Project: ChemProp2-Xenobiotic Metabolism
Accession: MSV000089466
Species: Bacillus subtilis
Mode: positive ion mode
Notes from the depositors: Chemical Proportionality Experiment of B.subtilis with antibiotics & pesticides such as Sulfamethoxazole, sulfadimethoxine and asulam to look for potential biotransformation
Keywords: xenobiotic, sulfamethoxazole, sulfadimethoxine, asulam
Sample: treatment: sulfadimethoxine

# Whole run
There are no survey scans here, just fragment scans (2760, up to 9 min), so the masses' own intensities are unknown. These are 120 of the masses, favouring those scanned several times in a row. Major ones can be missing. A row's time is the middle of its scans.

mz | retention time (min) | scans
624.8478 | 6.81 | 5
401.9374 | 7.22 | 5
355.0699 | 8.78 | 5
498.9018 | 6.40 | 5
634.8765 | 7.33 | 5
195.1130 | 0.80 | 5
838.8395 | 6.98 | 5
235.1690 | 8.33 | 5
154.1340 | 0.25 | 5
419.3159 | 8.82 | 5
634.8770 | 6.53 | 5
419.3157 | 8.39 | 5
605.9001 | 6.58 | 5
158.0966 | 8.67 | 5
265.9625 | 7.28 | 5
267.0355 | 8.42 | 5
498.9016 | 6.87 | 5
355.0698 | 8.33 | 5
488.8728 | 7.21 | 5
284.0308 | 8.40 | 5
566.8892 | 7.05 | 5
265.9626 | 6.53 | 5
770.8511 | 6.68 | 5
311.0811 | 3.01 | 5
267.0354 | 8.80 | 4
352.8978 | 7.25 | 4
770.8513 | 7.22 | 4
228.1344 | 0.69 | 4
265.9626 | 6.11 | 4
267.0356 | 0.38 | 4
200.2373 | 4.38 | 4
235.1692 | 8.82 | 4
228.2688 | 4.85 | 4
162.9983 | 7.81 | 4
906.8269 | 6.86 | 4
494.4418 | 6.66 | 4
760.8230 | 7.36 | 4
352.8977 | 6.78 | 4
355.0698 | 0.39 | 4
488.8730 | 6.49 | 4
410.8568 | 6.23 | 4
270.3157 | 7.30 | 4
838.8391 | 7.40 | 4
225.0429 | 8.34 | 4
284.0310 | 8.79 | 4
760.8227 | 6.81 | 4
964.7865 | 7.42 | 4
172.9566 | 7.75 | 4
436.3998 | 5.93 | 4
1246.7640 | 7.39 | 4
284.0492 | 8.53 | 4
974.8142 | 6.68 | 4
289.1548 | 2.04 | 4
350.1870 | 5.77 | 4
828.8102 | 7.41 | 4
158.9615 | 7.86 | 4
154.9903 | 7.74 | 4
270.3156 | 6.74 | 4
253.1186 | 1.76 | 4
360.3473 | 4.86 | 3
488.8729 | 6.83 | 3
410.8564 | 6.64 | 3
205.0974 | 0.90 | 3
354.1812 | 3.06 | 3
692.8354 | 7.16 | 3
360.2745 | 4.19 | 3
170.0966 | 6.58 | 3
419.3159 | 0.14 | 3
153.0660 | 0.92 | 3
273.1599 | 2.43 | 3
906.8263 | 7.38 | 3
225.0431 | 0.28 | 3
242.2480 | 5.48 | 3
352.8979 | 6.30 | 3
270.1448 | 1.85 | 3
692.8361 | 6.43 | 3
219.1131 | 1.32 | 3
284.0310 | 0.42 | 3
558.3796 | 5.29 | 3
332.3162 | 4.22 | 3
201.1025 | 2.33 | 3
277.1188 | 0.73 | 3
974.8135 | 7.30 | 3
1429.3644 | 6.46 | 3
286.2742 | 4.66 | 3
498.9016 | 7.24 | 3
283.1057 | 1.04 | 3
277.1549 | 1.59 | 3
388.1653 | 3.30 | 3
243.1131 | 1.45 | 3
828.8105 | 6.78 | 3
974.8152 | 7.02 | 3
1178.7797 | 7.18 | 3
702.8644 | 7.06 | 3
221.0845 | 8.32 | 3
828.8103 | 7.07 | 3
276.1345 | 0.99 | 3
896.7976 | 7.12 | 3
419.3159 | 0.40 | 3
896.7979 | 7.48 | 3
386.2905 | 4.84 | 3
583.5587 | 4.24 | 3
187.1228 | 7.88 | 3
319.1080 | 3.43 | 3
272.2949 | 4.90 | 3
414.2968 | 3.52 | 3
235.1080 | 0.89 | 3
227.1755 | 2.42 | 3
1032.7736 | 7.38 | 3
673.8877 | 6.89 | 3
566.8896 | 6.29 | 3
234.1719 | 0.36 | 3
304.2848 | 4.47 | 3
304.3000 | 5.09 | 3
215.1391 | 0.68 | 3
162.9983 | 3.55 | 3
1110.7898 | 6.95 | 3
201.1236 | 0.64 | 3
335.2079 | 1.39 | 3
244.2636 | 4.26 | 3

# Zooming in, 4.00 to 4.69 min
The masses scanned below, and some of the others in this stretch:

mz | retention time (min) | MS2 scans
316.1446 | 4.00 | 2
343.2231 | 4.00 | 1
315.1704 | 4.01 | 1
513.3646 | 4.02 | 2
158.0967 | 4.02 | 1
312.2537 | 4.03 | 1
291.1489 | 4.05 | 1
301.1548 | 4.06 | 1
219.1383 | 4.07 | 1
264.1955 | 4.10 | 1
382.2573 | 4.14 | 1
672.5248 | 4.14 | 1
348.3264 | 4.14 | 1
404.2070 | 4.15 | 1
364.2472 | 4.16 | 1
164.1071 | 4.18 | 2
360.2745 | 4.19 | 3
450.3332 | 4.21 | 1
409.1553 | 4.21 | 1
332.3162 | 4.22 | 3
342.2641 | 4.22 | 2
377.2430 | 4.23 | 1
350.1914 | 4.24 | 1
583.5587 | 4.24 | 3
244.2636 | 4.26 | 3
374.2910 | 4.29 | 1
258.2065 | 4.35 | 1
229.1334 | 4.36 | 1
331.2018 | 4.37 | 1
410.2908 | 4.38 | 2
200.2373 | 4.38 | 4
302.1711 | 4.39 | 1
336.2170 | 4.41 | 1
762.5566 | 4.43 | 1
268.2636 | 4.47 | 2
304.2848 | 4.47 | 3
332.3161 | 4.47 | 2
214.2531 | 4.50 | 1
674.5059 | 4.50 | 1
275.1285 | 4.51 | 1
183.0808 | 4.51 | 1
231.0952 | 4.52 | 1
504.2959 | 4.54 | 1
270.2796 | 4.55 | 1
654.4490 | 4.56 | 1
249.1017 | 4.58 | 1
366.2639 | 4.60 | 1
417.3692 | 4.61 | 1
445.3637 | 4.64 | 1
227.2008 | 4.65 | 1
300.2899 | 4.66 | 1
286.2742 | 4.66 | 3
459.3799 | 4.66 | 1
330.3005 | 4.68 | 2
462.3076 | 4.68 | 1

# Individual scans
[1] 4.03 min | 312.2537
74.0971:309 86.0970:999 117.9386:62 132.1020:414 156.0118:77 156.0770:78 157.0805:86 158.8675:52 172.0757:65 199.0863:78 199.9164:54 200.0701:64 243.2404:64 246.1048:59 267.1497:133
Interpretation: C18H34NO3+; most likely C18H33NO3 as [M+H]+. No structure assigned. Confidence 0.94. Likely class: Carboxylic acids and derivatives.
Fragment ions:
- 74.0971 C4H12N+
- 86.0970 C5H12N+
- 132.1020 C6H14NO2+

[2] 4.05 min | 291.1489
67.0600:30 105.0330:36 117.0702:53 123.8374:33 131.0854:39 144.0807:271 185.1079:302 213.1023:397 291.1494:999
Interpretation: C19H19N2O+; most likely C19H18N2O as [M+H]+. No structure assigned. Confidence 0.95.
Chance of each structure for C19H18N2O [M+H]+:
- 0.38 Sorazinone B, Cc1nc(Cc2ccccc2)c(=O)[nH]c1Cc1ccccc1
- 0.62 other
Fragment ions:
- 105.0330 C7H5O+
- 117.0702 C9H9+
- 131.0854 C10H11+
- 144.0807 C10H10N+
- 185.1079 C12H13N2+
- 213.1023 C13H13N2O+
- 291.1494 C19H19N2O+ (precursor)

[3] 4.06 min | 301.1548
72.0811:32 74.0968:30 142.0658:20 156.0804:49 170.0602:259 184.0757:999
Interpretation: Level 4: C17H20N2O3 | [M+H]+.
Fragment ions:
- 156.0804 C11H10N+
- 170.0602 C11H8NO+
- 184.0757 C12H10NO+

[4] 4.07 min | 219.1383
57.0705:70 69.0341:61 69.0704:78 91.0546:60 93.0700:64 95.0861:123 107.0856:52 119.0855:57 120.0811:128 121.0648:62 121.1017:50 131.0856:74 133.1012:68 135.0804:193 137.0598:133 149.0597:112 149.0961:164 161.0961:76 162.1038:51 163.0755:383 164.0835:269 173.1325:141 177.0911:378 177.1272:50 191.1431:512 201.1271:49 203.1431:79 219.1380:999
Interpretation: Level 4: C14H19O2+.
Fragment ions:
- 57.0705 C4H9+
- 69.0341 C4H5O+
- 69.0704 C5H9+
- 91.0546 C7H7+
- 93.0700 C7H9+
- 95.0861 C7H11+
- 107.0856 C8H11+
- 119.0855 C9H11+
- 121.0648 C8H9O+
- 121.1017 C9H13+
- 131.0856 C10H11+
- 133.1012 C10H13+
- 135.0804 C9H11O+
- 137.0598 C8H9O2+
- 149.0597 C9H9O2+
- 149.0961 C10H13O+
- 161.0961 C11H13O+
- 162.1038 C11H14O+•
- 163.0755 C10H11O2+
- 164.0835 C10H12O2+•
- 173.1325 C13H17+
- 177.0911 C11H13O2+
- 177.1272 C12H17O+
- 191.1431 C13H19O+
- 201.1271 C14H17O+
- 219.1380 C14H19O2+ (precursor)

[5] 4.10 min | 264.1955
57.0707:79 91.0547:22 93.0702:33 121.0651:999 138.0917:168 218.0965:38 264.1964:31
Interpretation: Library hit: CCCCCCCC(=O)NCCc1ccc(O)cc1; C16H25NO2; [M+H]+. Stereochemistry is not determined.
Fragment ions:
- 57.0707 C4H9+
- 91.0547 C7H7+ benzyl/tropylium
- 93.0702 C7H9+
- 121.0651 C8H9O+
- 138.0917 C8H12NO+
- 264.1964 C16H26NO2+ (precursor)

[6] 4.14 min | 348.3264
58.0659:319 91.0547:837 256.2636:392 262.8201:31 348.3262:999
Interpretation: C23H42NO+; most likely C23H42NO as [M]+. No structure assigned. Confidence 0.95. Likely class: Benzene and substituted derivatives.
Chance of each structure for C23H42NO [M]+:
- 0.18 C[N+](C)(CCCCCCCCCCCCCCO)Cc1ccccc1 (in silico)
- 0.82 other
Fragment ions:
- 58.0659 C3H8N+
- 91.0547 C7H7+
- 256.2636 C16H34NO+
- 348.3262 C23H42NO+ (precursor)

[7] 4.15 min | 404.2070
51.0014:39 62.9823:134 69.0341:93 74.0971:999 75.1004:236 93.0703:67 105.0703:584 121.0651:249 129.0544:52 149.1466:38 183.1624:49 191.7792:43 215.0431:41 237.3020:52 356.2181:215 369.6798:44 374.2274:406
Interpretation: Best ion formula, uncertain: C22H30NO6+. Confidence 0.56.
Chance of each structure for C22H26O6 [M+NH4]+:
- 0.16 Cc1ccc(C2OC3COC(c4ccc(C)cc4)OC3C(C(O)CO)O2)cc1
- 0.04 Cc1ccc(C2OCC(C(O)C(O)C3COC(c4ccc(C)cc4)O3)O2)cc1
- 0.80 other
Fragment ions:
- 69.0341 C4H5O+
- 74.0971 C4H12N+
- 93.0703 C7H9+
- 105.0703 C8H9+
- 121.0651 C8H9O+
- 129.0544 C6H9O3+

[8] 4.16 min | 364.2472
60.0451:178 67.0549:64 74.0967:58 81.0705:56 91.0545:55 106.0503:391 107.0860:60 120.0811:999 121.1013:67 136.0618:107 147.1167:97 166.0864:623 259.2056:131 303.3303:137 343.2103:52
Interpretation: C21H34NO4+; most likely C21H33NO4 as [M+H]+. No structure assigned. Confidence 0.93.
Chance of each structure for C21H33NO4 [M+H]+:
- 0.08 2-(12-hydroxydodecanoylamino)-3-phenylpropanoic acid, O=C(CCCCCCCCCCCO)NC(Cc1ccccc1)C(=O)O
- 0.92 other
Fragment ions:
- 60.0451 C2H6NO+
- 67.0549 C5H7+
- 74.0967 C4H12N+
- 81.0705 C6H9+
- 91.0545 C7H7+
- 106.0503 C3H8NO3+
- 107.0860 C8H11+
- 120.0811 C8H10N+
- 121.1013 C9H13+
- 147.1167 C11H15+
- 166.0864 C9H12NO2+
- 259.2056 C18H27O+

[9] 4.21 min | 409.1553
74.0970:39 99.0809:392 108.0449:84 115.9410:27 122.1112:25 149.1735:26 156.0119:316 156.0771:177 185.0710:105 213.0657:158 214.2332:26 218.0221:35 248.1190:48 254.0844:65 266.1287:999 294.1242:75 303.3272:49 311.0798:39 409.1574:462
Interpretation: By mass alone: 156.0771 C6H10N3O2+, 108.0449 C6H6NO+, 99.0809 C6H11O+.

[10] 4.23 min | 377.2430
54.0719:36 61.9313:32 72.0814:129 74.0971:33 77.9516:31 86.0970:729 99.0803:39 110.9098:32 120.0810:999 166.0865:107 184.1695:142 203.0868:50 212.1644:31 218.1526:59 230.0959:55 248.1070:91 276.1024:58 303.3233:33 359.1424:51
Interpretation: C21H33N2O4+; most likely C21H32N2O4 as [M+H]+. No structure assigned. Confidence 0.95. Likely class: Carboxylic acids and derivatives.
Fragment ions:
- 72.0814 C4H10N+
- 86.0970 C5H12N+
- 120.0810 C8H10N+
- 166.0865 C9H12NO2+
- 184.1695 C11H22NO+
- 203.0868 C16H11+

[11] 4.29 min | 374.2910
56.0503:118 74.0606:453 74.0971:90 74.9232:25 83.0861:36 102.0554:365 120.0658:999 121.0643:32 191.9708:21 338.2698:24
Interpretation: C20H40NO5+; most likely C20H39NO5 as [M+H]+. No structure assigned. Confidence 0.99. Likely class: Carboxylic acids and derivatives.
Chance of each structure for C20H39NO5 [M+H]+:
- 0.05 CC(O)C(NC(=O)CCCCCCCCCCCCCCCO)C(=O)O (in silico)
- 0.05 CCCCCCC(O)CCCCCCCCC(=O)NC(C(=O)O)C(C)O (in silico)
- 0.03 CCCCCCCCCCCCCCC(O)C(=O)NC(C(=O)O)C(C)O (in silico)
- 0.87 other
Fragment ions:
- 56.0503 C3H6N+
- 74.0606 C3H8NO+
- 74.0971 C4H12N+
- 102.0554 C4H8NO2+
- 120.0658 C4H10NO3+

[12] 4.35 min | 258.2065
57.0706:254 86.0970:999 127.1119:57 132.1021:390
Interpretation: Level 2: Leu-C8:0 | C14H27NO3 | [M+H]+ | CCCCCCCC(=O)NC(CC(C)C)C(=O)O No standard was run, so an isomer is possible.
Fragment ions:
- 57.0706 C4H9+
- 86.0970 C5H12N+
- 127.1119 C8H15O+
- 132.1021 C6H14NO2+

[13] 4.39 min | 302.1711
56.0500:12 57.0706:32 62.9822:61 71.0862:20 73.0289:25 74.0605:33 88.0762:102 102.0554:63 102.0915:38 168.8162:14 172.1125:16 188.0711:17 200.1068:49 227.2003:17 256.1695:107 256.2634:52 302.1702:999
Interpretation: Elutes with scan 12, and together they fit one molecule, C14H27NO3, as [M+H]+ there and [M+2Na-H]+ here. Without that clue: By mass alone: 102.0915 C5H12NO+, 102.0554 C4H8NO2+, 88.0762 C4H10NO+, 74.0605 C3H8NO+, 73.0289 C3H5O2+, 56.0500 C3H6N+.

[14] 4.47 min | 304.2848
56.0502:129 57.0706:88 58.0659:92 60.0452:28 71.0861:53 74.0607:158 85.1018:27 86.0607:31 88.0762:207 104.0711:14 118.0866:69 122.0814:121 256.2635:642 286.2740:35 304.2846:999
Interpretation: Composition C17H38NO3+; not identified further. Confidence 0.98. Likely class: Organonitrogen compounds.
Fragment ions:
- 56.0502 C3H6N+
- 57.0706 C4H9+
- 58.0659 C3H8N+
- 60.0452 C2H6NO+
- 71.0861 C5H11+
- 74.0607 C3H8NO+
- 85.1018 C6H13+
- 86.0607 C4H8NO+
- 88.0762 C4H10NO+
- 118.0866 C5H12NO2+
- 122.0814 C4H12NO3+
- 256.2635 C16H34NO+
- 286.2740 C17H36NO2+
- 304.2846 C17H38NO3+ (precursor)

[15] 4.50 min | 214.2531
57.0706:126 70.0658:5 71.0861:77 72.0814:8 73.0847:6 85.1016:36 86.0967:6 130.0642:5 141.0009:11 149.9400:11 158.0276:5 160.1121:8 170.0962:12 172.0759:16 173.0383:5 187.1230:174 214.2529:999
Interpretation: Composition C14H32N+; not identified further. Confidence 0.99. Likely class: Organonitrogen compounds.
Fragment ions:
- 57.0706 C4H9+
- 71.0861 C5H11+
- 72.0814 C4H10N+
- 85.1016 C6H13+
- 214.2529 C14H32N+ (precursor)

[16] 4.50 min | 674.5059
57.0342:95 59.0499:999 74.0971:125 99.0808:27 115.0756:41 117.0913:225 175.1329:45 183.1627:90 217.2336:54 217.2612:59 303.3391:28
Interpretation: [M+NH4]+ of C33H68O12, probably PPG (11), CC(O)COC(C)COC(C)COC(C)COC(C)COC(C)COC(C)COC(C)COC(C)COC(C)COC(C)CO. Confidence 0.87. Likely class: Organooxygen compounds.
Chance of each structure for C33H68O12 [M+NH4]+:
- 0.87 PPG (11), CC(O)COC(C)COC(C)COC(C)COC(C)COC(C)COC(C)COC(C)COC(C)COC(C)COC(C)CO
- 0.13 other
Fragment ions:
- 57.0342 C3H5O+
- 59.0499 C3H7O+
- 115.0756 C6H11O2+
- 117.0913 C6H13O2+
- 175.1329 C9H19O3+

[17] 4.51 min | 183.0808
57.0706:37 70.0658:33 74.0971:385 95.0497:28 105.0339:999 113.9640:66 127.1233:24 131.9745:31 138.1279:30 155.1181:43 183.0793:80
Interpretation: C13H10O, seen as [M+H]+; assigned to Benzophenone, O=C(c1ccccc1)c1ccccc1. Confidence 0.96. Likely class: Benzene and substituted derivatives.
Chance of each structure for C13H10O [M+H]+:
- 0.96 Benzophenone, O=C(c1ccccc1)c1ccccc1
- 0.04 other
Fragment ions:
- 105.0339 C7H5O+ benzoyl
- 183.0793 C13H11O+ (precursor)

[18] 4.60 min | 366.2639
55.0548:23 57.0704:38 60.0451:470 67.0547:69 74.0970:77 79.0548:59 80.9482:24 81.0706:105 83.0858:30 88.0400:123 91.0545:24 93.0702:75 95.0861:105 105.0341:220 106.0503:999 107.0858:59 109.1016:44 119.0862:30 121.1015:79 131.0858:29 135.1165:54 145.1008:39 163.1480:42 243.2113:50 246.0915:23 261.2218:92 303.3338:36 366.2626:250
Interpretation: C21H36NO4+; most likely C21H35NO4 as [M+H]+. No structure assigned. Confidence 0.95. Likely class: Carboxylic acids and derivatives.
Fragment ions:
- 60.0451 C2H6NO+
- 67.0547 C5H7+
- 74.0970 C4H12N+
- 79.0548 C6H7+
- 81.0706 C6H9+
- 88.0400 C3H6NO2+
- 93.0702 C7H9+
- 95.0861 C7H11+
- 105.0341 C7H5O+
- 106.0503 C3H8NO3+
- 107.0858 C8H11+
- 109.1016 C8H13+
- 121.1015 C9H13+
- 135.1165 C10H15+
- 163.1480 C12H19+
- 243.2113 C18H27+
- 261.2218 C18H29O+
- 366.2626 C21H36NO4+ (precursor)

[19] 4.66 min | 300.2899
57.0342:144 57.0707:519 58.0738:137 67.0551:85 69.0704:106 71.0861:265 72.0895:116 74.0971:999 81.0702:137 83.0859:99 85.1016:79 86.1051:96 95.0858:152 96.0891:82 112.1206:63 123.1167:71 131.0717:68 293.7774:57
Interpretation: Composition C18H38NO2+; not identified further. Confidence 1.00.
Fragment ions:
- 57.0342 C3H5O+
- 57.0707 C4H9+
- 67.0551 C5H7+
- 69.0704 C5H9+
- 71.0861 C5H11+
- 74.0971 C4H12N+
- 81.0702 C6H9+
- 83.0859 C6H11+
- 85.1016 C6H13+
- 95.0858 C7H11+
- 123.1167 C9H15+

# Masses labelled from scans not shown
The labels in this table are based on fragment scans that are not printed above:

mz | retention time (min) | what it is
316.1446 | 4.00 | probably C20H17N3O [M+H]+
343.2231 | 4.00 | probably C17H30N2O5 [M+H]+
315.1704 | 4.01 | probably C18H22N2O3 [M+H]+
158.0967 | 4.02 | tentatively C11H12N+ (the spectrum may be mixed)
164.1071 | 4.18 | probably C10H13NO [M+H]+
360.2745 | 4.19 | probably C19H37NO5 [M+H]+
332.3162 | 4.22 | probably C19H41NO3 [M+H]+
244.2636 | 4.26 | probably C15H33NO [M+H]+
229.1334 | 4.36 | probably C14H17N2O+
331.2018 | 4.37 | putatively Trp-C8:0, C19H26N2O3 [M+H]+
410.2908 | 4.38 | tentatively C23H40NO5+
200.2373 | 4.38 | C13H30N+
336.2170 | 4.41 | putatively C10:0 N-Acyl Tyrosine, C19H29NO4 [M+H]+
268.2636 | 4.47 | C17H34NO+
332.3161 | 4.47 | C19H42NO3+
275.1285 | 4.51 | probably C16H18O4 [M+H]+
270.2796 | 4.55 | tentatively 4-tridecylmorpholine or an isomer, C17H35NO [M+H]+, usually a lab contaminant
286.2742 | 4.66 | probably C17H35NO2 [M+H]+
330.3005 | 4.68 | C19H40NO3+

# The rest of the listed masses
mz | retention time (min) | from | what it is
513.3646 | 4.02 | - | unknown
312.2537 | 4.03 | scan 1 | probably C18H33NO3 [M+H]+
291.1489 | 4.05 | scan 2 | probably C19H18N2O [M+H]+
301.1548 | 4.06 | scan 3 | probably C17H20N2O3 [M+H]+
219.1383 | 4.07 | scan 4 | C14H19O2+
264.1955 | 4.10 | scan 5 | putatively CCCCCCCC(=O)NCCc1ccc(O)cc1, C16H25NO2 [M+H]+
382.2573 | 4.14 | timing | probably [M+Na]+ of the molecule that gives 360.2745 (C19H37NO5)
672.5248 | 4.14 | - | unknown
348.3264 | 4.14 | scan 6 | probably C23H42NO [M]+
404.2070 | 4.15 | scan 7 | tentatively C22H30NO6+
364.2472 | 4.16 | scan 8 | probably C21H33NO4 [M+H]+
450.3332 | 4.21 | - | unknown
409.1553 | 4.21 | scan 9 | unknown
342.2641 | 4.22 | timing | probably [M+H-H2O]+ of the molecule that gives 360.2745 (C19H37NO5)
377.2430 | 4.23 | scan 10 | probably C21H32N2O4 [M+H]+
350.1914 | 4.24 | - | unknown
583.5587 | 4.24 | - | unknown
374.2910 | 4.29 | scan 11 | probably C20H39NO5 [M+H]+
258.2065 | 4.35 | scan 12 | putatively Leu-C8:0 or an isomer, C14H27NO3 [M+H]+
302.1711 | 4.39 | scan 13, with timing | probably [M+2Na-H]+ of the molecule that gives 258.2065 (putatively Leu-C8:0 or an isomer)
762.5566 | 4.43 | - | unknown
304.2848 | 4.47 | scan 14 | C17H38NO3+
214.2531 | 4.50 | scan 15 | C14H32N+
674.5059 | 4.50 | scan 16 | likely PPG (11), C33H68O12 [M+NH4]+, usually a lab contaminant
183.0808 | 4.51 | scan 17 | Benzophenone, C13H10O [M+H]+, usually a lab contaminant
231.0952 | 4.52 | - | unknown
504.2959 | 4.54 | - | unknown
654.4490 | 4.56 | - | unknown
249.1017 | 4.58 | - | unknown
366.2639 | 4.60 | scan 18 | probably C21H35NO4 [M+H]+
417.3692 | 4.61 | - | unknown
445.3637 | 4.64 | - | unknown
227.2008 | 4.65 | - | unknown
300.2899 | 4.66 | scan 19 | C18H38NO2+
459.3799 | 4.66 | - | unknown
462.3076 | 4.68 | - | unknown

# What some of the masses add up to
- At 4.19 min, 3 masses probably come from one molecule, C19H37NO5: 360.2745 [M+H]+, 382.2573 [M+Na]+ and 342.2641 [M+H-H2O]+.
- At 4.35 min, 2 masses probably come from one molecule, putatively Leu-C8:0 or an isomer (C14H27NO3): 258.2065 [M+H]+ and 302.1711 [M+2Na-H]+.